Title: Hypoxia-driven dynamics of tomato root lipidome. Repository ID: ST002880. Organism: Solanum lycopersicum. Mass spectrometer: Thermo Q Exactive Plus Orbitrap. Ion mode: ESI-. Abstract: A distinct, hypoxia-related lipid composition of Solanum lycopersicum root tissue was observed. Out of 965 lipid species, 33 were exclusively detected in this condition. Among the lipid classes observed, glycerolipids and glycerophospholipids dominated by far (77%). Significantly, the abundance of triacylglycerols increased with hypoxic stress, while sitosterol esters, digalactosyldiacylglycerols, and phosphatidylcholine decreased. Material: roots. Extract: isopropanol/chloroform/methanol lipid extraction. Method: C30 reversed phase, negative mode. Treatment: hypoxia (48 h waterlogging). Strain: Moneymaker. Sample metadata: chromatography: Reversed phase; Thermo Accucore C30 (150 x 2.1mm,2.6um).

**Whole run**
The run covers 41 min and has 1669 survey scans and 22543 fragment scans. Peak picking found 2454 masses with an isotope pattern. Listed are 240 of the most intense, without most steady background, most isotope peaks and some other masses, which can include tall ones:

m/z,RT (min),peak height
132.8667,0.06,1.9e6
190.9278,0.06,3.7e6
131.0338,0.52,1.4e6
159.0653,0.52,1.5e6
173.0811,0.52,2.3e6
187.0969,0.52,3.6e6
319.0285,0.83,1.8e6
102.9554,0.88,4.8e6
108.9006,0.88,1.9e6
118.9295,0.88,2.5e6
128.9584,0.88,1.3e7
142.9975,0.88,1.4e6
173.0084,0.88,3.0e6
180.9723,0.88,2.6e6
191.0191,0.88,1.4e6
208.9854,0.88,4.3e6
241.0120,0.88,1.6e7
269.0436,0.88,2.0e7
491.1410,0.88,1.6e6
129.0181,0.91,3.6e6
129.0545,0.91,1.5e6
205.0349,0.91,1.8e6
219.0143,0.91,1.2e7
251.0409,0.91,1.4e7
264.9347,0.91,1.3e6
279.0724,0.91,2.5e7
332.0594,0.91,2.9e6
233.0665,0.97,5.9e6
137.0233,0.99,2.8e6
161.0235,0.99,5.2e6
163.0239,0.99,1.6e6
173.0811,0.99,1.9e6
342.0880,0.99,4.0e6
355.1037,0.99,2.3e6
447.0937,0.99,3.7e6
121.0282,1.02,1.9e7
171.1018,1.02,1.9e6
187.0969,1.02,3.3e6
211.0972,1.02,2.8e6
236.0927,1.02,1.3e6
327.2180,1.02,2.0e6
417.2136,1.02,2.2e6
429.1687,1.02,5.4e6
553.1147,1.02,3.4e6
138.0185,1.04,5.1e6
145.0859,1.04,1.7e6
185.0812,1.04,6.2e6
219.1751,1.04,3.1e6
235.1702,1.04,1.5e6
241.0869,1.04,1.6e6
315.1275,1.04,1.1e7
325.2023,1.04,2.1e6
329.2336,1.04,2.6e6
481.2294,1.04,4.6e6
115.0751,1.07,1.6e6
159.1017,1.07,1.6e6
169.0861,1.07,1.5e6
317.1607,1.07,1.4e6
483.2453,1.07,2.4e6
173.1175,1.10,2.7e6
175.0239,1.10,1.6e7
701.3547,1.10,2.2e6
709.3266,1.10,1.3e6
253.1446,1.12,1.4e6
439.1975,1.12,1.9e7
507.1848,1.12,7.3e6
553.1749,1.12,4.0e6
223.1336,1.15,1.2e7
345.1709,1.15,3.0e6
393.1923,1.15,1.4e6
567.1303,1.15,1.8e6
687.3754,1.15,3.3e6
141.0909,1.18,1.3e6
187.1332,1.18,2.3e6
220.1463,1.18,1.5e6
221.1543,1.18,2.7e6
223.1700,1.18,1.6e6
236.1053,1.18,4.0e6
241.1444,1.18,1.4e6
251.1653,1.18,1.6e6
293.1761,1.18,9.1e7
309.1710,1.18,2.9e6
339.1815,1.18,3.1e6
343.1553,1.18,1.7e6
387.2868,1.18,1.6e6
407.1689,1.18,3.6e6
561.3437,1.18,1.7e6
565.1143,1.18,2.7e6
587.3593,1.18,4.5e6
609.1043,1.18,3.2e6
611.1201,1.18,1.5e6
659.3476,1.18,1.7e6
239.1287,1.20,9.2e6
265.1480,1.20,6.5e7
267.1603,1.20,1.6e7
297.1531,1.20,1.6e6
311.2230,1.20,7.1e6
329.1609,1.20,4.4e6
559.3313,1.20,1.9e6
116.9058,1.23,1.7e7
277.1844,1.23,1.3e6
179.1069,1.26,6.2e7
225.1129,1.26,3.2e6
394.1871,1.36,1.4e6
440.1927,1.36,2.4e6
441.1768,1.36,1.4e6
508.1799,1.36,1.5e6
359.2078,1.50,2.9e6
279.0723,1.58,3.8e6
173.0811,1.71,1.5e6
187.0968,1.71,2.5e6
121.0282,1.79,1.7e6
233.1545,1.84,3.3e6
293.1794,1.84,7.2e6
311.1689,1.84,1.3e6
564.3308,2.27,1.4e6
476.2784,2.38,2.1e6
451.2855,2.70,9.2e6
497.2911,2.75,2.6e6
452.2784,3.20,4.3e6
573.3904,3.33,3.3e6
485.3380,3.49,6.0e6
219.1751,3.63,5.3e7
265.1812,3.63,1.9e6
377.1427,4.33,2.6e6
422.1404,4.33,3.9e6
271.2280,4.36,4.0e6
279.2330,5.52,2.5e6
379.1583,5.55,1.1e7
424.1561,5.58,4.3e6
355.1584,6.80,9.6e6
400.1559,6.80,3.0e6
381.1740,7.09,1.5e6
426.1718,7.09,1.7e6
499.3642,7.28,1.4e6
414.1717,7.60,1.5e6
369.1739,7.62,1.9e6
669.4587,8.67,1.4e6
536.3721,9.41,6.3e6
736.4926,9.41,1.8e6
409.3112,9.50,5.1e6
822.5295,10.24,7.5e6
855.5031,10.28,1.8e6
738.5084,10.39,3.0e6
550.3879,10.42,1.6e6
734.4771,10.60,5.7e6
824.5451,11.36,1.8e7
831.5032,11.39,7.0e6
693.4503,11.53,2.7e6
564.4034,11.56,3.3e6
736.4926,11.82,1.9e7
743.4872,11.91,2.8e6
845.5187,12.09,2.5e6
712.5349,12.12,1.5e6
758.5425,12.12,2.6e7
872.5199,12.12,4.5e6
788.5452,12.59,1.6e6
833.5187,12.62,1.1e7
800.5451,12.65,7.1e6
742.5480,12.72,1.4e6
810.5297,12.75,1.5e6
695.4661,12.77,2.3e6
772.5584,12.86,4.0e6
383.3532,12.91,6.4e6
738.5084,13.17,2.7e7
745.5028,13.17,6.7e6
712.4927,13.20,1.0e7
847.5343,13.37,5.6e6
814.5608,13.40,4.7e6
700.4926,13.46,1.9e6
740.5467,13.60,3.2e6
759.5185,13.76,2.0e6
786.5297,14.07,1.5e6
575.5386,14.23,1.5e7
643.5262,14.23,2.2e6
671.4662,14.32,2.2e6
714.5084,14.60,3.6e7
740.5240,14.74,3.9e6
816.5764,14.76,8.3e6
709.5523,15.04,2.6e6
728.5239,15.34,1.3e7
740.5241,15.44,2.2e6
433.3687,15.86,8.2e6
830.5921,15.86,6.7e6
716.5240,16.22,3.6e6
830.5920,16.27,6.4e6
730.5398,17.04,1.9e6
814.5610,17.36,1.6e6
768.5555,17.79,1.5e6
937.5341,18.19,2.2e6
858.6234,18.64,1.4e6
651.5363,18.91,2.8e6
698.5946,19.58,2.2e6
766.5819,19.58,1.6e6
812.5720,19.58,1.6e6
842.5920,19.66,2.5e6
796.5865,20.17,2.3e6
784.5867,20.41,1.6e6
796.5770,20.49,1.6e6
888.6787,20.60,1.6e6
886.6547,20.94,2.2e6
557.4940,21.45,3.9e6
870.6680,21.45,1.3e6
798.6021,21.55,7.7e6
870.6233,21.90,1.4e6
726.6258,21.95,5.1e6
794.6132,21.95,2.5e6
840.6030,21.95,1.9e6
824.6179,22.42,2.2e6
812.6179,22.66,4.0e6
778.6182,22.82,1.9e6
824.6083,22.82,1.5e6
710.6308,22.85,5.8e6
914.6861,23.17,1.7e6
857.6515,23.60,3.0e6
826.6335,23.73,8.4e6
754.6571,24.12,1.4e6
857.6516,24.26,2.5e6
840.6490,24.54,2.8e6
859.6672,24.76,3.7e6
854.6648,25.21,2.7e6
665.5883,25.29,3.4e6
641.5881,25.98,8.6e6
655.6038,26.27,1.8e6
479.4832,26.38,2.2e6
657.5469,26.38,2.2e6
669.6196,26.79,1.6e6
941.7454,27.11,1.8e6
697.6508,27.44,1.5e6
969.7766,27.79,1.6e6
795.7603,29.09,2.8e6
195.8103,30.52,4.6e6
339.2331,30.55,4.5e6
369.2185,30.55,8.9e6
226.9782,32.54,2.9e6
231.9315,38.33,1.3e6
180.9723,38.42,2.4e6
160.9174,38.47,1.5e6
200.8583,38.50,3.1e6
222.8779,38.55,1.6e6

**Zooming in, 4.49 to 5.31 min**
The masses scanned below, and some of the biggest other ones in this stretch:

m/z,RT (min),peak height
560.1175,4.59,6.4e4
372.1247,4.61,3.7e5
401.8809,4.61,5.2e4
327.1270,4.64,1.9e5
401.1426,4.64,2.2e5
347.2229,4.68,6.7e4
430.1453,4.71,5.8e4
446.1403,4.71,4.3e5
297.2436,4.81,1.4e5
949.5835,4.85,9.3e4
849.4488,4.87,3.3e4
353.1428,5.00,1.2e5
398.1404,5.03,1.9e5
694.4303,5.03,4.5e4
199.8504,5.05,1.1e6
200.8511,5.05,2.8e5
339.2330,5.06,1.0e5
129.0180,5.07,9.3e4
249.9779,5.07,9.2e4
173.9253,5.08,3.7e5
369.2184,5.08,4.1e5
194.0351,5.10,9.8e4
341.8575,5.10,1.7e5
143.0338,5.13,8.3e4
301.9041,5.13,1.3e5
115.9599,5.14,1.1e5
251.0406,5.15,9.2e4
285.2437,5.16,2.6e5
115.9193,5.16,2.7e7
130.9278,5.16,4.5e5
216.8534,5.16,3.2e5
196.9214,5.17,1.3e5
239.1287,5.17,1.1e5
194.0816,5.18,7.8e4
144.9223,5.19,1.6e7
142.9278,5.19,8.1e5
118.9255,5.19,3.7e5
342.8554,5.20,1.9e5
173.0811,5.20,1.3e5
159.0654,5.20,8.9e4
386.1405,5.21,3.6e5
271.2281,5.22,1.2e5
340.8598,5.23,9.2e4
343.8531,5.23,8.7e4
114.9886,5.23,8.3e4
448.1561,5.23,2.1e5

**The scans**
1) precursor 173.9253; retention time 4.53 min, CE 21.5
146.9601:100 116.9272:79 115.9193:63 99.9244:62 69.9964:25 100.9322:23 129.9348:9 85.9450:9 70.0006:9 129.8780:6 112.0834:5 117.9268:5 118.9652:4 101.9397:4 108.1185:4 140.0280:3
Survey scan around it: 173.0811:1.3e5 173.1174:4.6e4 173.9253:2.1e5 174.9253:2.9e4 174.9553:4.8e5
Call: Likely inorganic or metal-containing ion. (p = 0.80)

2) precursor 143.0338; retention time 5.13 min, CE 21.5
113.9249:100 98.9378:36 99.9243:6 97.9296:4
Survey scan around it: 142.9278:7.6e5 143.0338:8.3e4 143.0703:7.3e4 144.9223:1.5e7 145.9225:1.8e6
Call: Likely inorganic or metal-containing ion. (p = 0.80) The spectrum may be mixed.

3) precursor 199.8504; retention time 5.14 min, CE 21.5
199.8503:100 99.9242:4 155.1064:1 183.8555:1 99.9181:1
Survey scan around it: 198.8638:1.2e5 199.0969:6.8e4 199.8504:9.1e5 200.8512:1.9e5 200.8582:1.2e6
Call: Likely inorganic or metal-containing ion. (p = 0.65)

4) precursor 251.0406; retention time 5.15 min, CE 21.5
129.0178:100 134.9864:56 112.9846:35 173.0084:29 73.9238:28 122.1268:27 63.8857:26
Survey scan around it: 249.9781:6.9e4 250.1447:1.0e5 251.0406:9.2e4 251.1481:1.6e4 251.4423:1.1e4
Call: Ion formula probably C8H11O9-. Much of the strong signal is not assigned to this ion.

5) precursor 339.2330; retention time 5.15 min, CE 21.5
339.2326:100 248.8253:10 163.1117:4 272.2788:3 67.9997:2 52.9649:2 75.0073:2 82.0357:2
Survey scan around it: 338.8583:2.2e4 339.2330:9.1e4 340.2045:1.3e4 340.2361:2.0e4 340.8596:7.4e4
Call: The ion is C23H31O2-.

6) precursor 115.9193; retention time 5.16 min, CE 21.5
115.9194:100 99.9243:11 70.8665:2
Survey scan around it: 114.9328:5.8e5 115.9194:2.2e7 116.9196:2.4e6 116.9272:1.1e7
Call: Likely inorganic or metal-containing ion. This scan alone may not settle the call. (p = 0.78)

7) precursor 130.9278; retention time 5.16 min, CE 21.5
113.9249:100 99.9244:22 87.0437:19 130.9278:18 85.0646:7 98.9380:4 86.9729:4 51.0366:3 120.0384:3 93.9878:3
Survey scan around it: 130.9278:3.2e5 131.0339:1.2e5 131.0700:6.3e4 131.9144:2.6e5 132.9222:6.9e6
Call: Likely inorganic or metal-containing ion. (p = 0.80)

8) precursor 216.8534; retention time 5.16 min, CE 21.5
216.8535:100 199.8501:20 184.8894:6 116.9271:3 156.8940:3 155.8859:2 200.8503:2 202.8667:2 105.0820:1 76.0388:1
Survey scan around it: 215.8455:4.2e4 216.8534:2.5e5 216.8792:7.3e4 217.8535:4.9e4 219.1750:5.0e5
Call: Likely inorganic or metal-containing ion. (p = 0.80)

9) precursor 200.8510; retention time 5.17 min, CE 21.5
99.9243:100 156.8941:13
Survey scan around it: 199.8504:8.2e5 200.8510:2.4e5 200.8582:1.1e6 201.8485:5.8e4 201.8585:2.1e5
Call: Likely inorganic or metal-containing ion. This scan alone may not settle the call. (p = 0.78) The spectrum may be mixed.

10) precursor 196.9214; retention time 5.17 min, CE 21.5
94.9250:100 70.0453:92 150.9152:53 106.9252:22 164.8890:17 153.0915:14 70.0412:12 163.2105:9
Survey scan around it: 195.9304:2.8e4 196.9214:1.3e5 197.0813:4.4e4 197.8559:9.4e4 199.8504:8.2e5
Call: Likely inorganic or metal-containing ion. (p = 0.80)

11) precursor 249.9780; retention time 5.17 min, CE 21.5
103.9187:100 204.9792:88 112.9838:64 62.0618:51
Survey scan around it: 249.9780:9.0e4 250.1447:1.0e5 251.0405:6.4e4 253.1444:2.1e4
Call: Likely inorganic or metal-containing ion. This scan alone may not settle the call. (p = 0.78) The spectrum may be mixed.

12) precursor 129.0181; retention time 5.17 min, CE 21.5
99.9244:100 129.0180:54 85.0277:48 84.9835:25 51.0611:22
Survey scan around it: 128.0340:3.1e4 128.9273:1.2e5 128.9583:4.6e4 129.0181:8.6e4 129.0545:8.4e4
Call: Likely inorganic or metal-containing ion. This scan alone may not settle the call. (p = 0.78) The spectrum may be mixed.

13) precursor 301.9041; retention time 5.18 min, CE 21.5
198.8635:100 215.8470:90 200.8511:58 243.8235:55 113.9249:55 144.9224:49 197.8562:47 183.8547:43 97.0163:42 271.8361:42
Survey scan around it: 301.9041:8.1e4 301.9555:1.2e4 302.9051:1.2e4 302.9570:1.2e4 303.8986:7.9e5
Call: Likely inorganic or metal-containing ion. (p = 0.80)

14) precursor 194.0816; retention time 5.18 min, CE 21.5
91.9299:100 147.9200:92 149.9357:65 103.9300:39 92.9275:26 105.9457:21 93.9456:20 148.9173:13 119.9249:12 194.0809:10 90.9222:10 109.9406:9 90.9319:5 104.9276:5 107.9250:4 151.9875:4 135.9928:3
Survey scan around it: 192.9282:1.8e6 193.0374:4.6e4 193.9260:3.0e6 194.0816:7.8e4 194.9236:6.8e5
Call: Likely inorganic or metal-containing ion. (p = 0.80) The spectrum may be mixed.

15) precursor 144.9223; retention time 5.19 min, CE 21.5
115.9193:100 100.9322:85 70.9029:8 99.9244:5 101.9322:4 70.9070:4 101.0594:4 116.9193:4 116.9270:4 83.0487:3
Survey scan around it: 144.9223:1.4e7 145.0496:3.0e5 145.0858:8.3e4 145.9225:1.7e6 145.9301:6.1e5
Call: Likely inorganic or metal-containing ion. (p = 0.80)

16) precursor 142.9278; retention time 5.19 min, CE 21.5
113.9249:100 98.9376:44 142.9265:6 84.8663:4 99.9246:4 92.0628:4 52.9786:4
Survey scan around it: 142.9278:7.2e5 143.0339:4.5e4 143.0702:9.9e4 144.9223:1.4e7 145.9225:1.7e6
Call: Likely inorganic or metal-containing ion. (p = 0.80)

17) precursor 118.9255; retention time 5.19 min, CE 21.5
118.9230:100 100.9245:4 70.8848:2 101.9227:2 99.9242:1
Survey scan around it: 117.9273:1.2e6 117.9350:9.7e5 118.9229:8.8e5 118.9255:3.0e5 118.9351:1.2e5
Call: Likely inorganic or metal-containing ion. (p = 0.80)

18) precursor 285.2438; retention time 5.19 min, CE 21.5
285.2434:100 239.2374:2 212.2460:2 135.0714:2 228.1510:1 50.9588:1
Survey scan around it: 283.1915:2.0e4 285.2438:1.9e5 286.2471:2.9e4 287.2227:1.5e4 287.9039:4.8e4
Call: The ion is C17H33O3-.

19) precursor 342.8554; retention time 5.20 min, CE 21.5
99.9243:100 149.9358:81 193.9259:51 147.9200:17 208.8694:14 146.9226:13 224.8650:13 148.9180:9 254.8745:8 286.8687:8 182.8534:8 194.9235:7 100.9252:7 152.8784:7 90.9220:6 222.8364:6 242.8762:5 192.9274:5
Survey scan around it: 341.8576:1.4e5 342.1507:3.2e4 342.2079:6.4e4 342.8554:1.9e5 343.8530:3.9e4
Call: Likely inorganic or metal-containing ion. (p = 0.80)

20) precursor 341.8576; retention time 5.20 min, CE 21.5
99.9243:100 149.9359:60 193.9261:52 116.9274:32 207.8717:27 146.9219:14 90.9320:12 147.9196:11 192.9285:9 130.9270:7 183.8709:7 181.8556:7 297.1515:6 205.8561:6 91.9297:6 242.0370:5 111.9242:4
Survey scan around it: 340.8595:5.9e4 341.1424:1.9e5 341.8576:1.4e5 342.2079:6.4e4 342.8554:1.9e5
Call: Likely inorganic or metal-containing ion. This scan alone may not settle the call. (p = 0.78) The spectrum may be mixed.

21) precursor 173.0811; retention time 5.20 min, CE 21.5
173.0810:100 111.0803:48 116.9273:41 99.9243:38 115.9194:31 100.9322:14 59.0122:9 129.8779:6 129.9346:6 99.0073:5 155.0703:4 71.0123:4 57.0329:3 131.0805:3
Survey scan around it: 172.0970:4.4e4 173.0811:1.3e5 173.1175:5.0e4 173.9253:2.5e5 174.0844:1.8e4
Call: Likely inorganic or metal-containing ion. (p = 0.80)

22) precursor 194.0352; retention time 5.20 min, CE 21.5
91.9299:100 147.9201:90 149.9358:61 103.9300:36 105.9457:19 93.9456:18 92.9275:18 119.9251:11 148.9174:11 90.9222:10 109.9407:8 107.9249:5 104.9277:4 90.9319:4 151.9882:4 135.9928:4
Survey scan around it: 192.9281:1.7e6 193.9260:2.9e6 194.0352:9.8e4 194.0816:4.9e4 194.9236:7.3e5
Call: Likely inorganic or metal-containing ion. (p = 0.80) The spectrum may be mixed.

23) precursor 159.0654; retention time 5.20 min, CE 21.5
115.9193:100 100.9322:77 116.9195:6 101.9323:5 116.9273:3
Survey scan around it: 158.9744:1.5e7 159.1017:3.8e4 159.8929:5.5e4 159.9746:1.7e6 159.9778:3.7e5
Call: Likely inorganic or metal-containing ion. (p = 0.80) The spectrum may be mixed.

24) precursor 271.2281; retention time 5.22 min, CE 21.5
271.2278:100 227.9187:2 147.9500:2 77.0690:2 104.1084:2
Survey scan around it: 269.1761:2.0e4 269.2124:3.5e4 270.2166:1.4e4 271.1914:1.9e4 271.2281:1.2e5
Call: Ion formula probably C16H31O3-.

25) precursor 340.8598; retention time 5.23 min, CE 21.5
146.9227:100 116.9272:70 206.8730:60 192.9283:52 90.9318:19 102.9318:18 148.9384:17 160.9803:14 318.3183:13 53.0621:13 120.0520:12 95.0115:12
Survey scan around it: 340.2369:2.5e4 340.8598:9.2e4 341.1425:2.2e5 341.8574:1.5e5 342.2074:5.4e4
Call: Likely inorganic or metal-containing ion. (p = 0.80) The spectrum may be mixed.

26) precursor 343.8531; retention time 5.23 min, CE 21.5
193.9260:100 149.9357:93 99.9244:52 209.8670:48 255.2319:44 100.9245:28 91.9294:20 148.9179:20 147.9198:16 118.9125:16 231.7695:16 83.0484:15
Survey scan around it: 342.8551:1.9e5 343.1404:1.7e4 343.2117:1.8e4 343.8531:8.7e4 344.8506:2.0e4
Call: Likely inorganic or metal-containing ion. (p = 0.80)

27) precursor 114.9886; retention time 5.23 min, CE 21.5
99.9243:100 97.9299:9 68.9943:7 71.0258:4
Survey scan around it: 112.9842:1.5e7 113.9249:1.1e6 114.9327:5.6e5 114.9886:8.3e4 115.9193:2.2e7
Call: Likely inorganic or metal-containing ion. This scan alone may not settle the call. (p = 0.78) The spectrum may be mixed.

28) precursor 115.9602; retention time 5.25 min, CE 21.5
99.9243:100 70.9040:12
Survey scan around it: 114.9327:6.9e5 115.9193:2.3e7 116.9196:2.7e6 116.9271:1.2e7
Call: Likely inorganic or metal-containing ion. This scan alone may not settle the call. (p = 0.77) The spectrum may be mixed.

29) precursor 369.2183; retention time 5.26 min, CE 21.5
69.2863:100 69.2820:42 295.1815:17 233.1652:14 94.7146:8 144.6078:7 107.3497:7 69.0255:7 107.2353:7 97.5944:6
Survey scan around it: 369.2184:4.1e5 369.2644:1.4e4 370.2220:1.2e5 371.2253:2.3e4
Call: Ion formula probably C22H29N2O3-. This scan alone may not settle the call. Much of the strong signal is not assigned to this ion.

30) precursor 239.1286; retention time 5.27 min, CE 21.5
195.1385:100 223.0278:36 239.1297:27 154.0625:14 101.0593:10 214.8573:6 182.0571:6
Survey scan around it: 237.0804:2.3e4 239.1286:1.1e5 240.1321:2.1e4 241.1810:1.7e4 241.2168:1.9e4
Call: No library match. No confident formula. Mass differences fit CO2 to 195.1385.

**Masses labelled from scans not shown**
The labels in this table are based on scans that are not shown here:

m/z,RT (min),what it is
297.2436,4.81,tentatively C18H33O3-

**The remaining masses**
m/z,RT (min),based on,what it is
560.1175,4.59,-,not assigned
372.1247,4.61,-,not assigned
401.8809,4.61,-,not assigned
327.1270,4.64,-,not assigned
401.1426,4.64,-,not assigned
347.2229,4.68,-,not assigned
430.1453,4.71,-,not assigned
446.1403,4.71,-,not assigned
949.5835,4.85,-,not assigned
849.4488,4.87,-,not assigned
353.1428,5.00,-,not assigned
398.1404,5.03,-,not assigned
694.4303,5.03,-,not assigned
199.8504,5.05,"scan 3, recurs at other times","probably an inorganic or metal-containing ion (perhaps background, or a peak's tail)"
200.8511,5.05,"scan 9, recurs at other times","probably an inorganic or metal-containing ion (perhaps background, or a peak's tail)"
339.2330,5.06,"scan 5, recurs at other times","probably C23H31O2- (perhaps background, or a peak's tail)"
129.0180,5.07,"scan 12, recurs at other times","probably an inorganic or metal-containing ion (perhaps background, or a peak's tail)"
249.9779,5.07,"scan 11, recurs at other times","probably an inorganic or metal-containing ion (perhaps background, or a peak's tail)"
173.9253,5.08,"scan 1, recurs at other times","probably an inorganic or metal-containing ion (perhaps background, or a peak's tail)"
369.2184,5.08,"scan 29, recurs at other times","tentatively C22H29N2O3- (the spectrum may be mixed) (perhaps background, or a peak's tail)"
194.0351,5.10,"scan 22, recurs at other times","probably an inorganic or metal-containing ion (perhaps background, or a peak's tail)"
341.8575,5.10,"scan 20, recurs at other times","probably an inorganic or metal-containing ion (perhaps background, or a peak's tail)"
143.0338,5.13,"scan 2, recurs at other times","probably an inorganic or metal-containing ion (perhaps background, or a peak's tail)"
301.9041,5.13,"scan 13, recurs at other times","probably an inorganic or metal-containing ion (perhaps background, or a peak's tail)"
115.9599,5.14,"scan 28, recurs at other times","probably an inorganic or metal-containing ion (perhaps background, or a peak's tail)"
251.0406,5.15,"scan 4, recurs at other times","tentatively C8H11O9- (the spectrum may be mixed) (perhaps background, or a peak's tail)"
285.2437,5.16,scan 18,probably C17H33O3-
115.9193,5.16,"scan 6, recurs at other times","probably an inorganic or metal-containing ion (perhaps background, or a peak's tail)"
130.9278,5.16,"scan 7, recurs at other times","probably an inorganic or metal-containing ion (perhaps background, or a peak's tail)"
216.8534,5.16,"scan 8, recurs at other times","probably an inorganic or metal-containing ion (perhaps background, or a peak's tail)"
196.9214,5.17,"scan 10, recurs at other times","probably an inorganic or metal-containing ion (perhaps background, or a peak's tail)"
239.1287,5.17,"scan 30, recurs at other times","not assigned (perhaps background, or a peak's tail)"
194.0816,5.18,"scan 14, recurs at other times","probably an inorganic or metal-containing ion (perhaps background, or a peak's tail)"
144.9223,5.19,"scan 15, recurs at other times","probably an inorganic or metal-containing ion (perhaps background, or a peak's tail)"
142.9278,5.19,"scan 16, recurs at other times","probably an inorganic or metal-containing ion (perhaps background, or a peak's tail)"
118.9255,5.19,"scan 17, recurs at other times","probably an inorganic or metal-containing ion (perhaps background, or a peak's tail)"
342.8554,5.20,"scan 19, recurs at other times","probably an inorganic or metal-containing ion (perhaps background, or a peak's tail)"
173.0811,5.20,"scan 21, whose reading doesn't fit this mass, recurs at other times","not assigned (perhaps background, or a peak's tail)"
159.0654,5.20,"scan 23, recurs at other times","probably an inorganic or metal-containing ion (perhaps background, or a peak's tail)"
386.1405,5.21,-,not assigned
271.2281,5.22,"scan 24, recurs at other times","tentatively C16H31O3- (perhaps background, or a peak's tail)"
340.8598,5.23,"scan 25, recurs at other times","probably an inorganic or metal-containing ion (perhaps background, or a peak's tail)"
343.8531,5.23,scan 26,probably an inorganic or metal-containing ion
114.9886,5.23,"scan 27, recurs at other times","probably an inorganic or metal-containing ion (perhaps background, or a peak's tail)"
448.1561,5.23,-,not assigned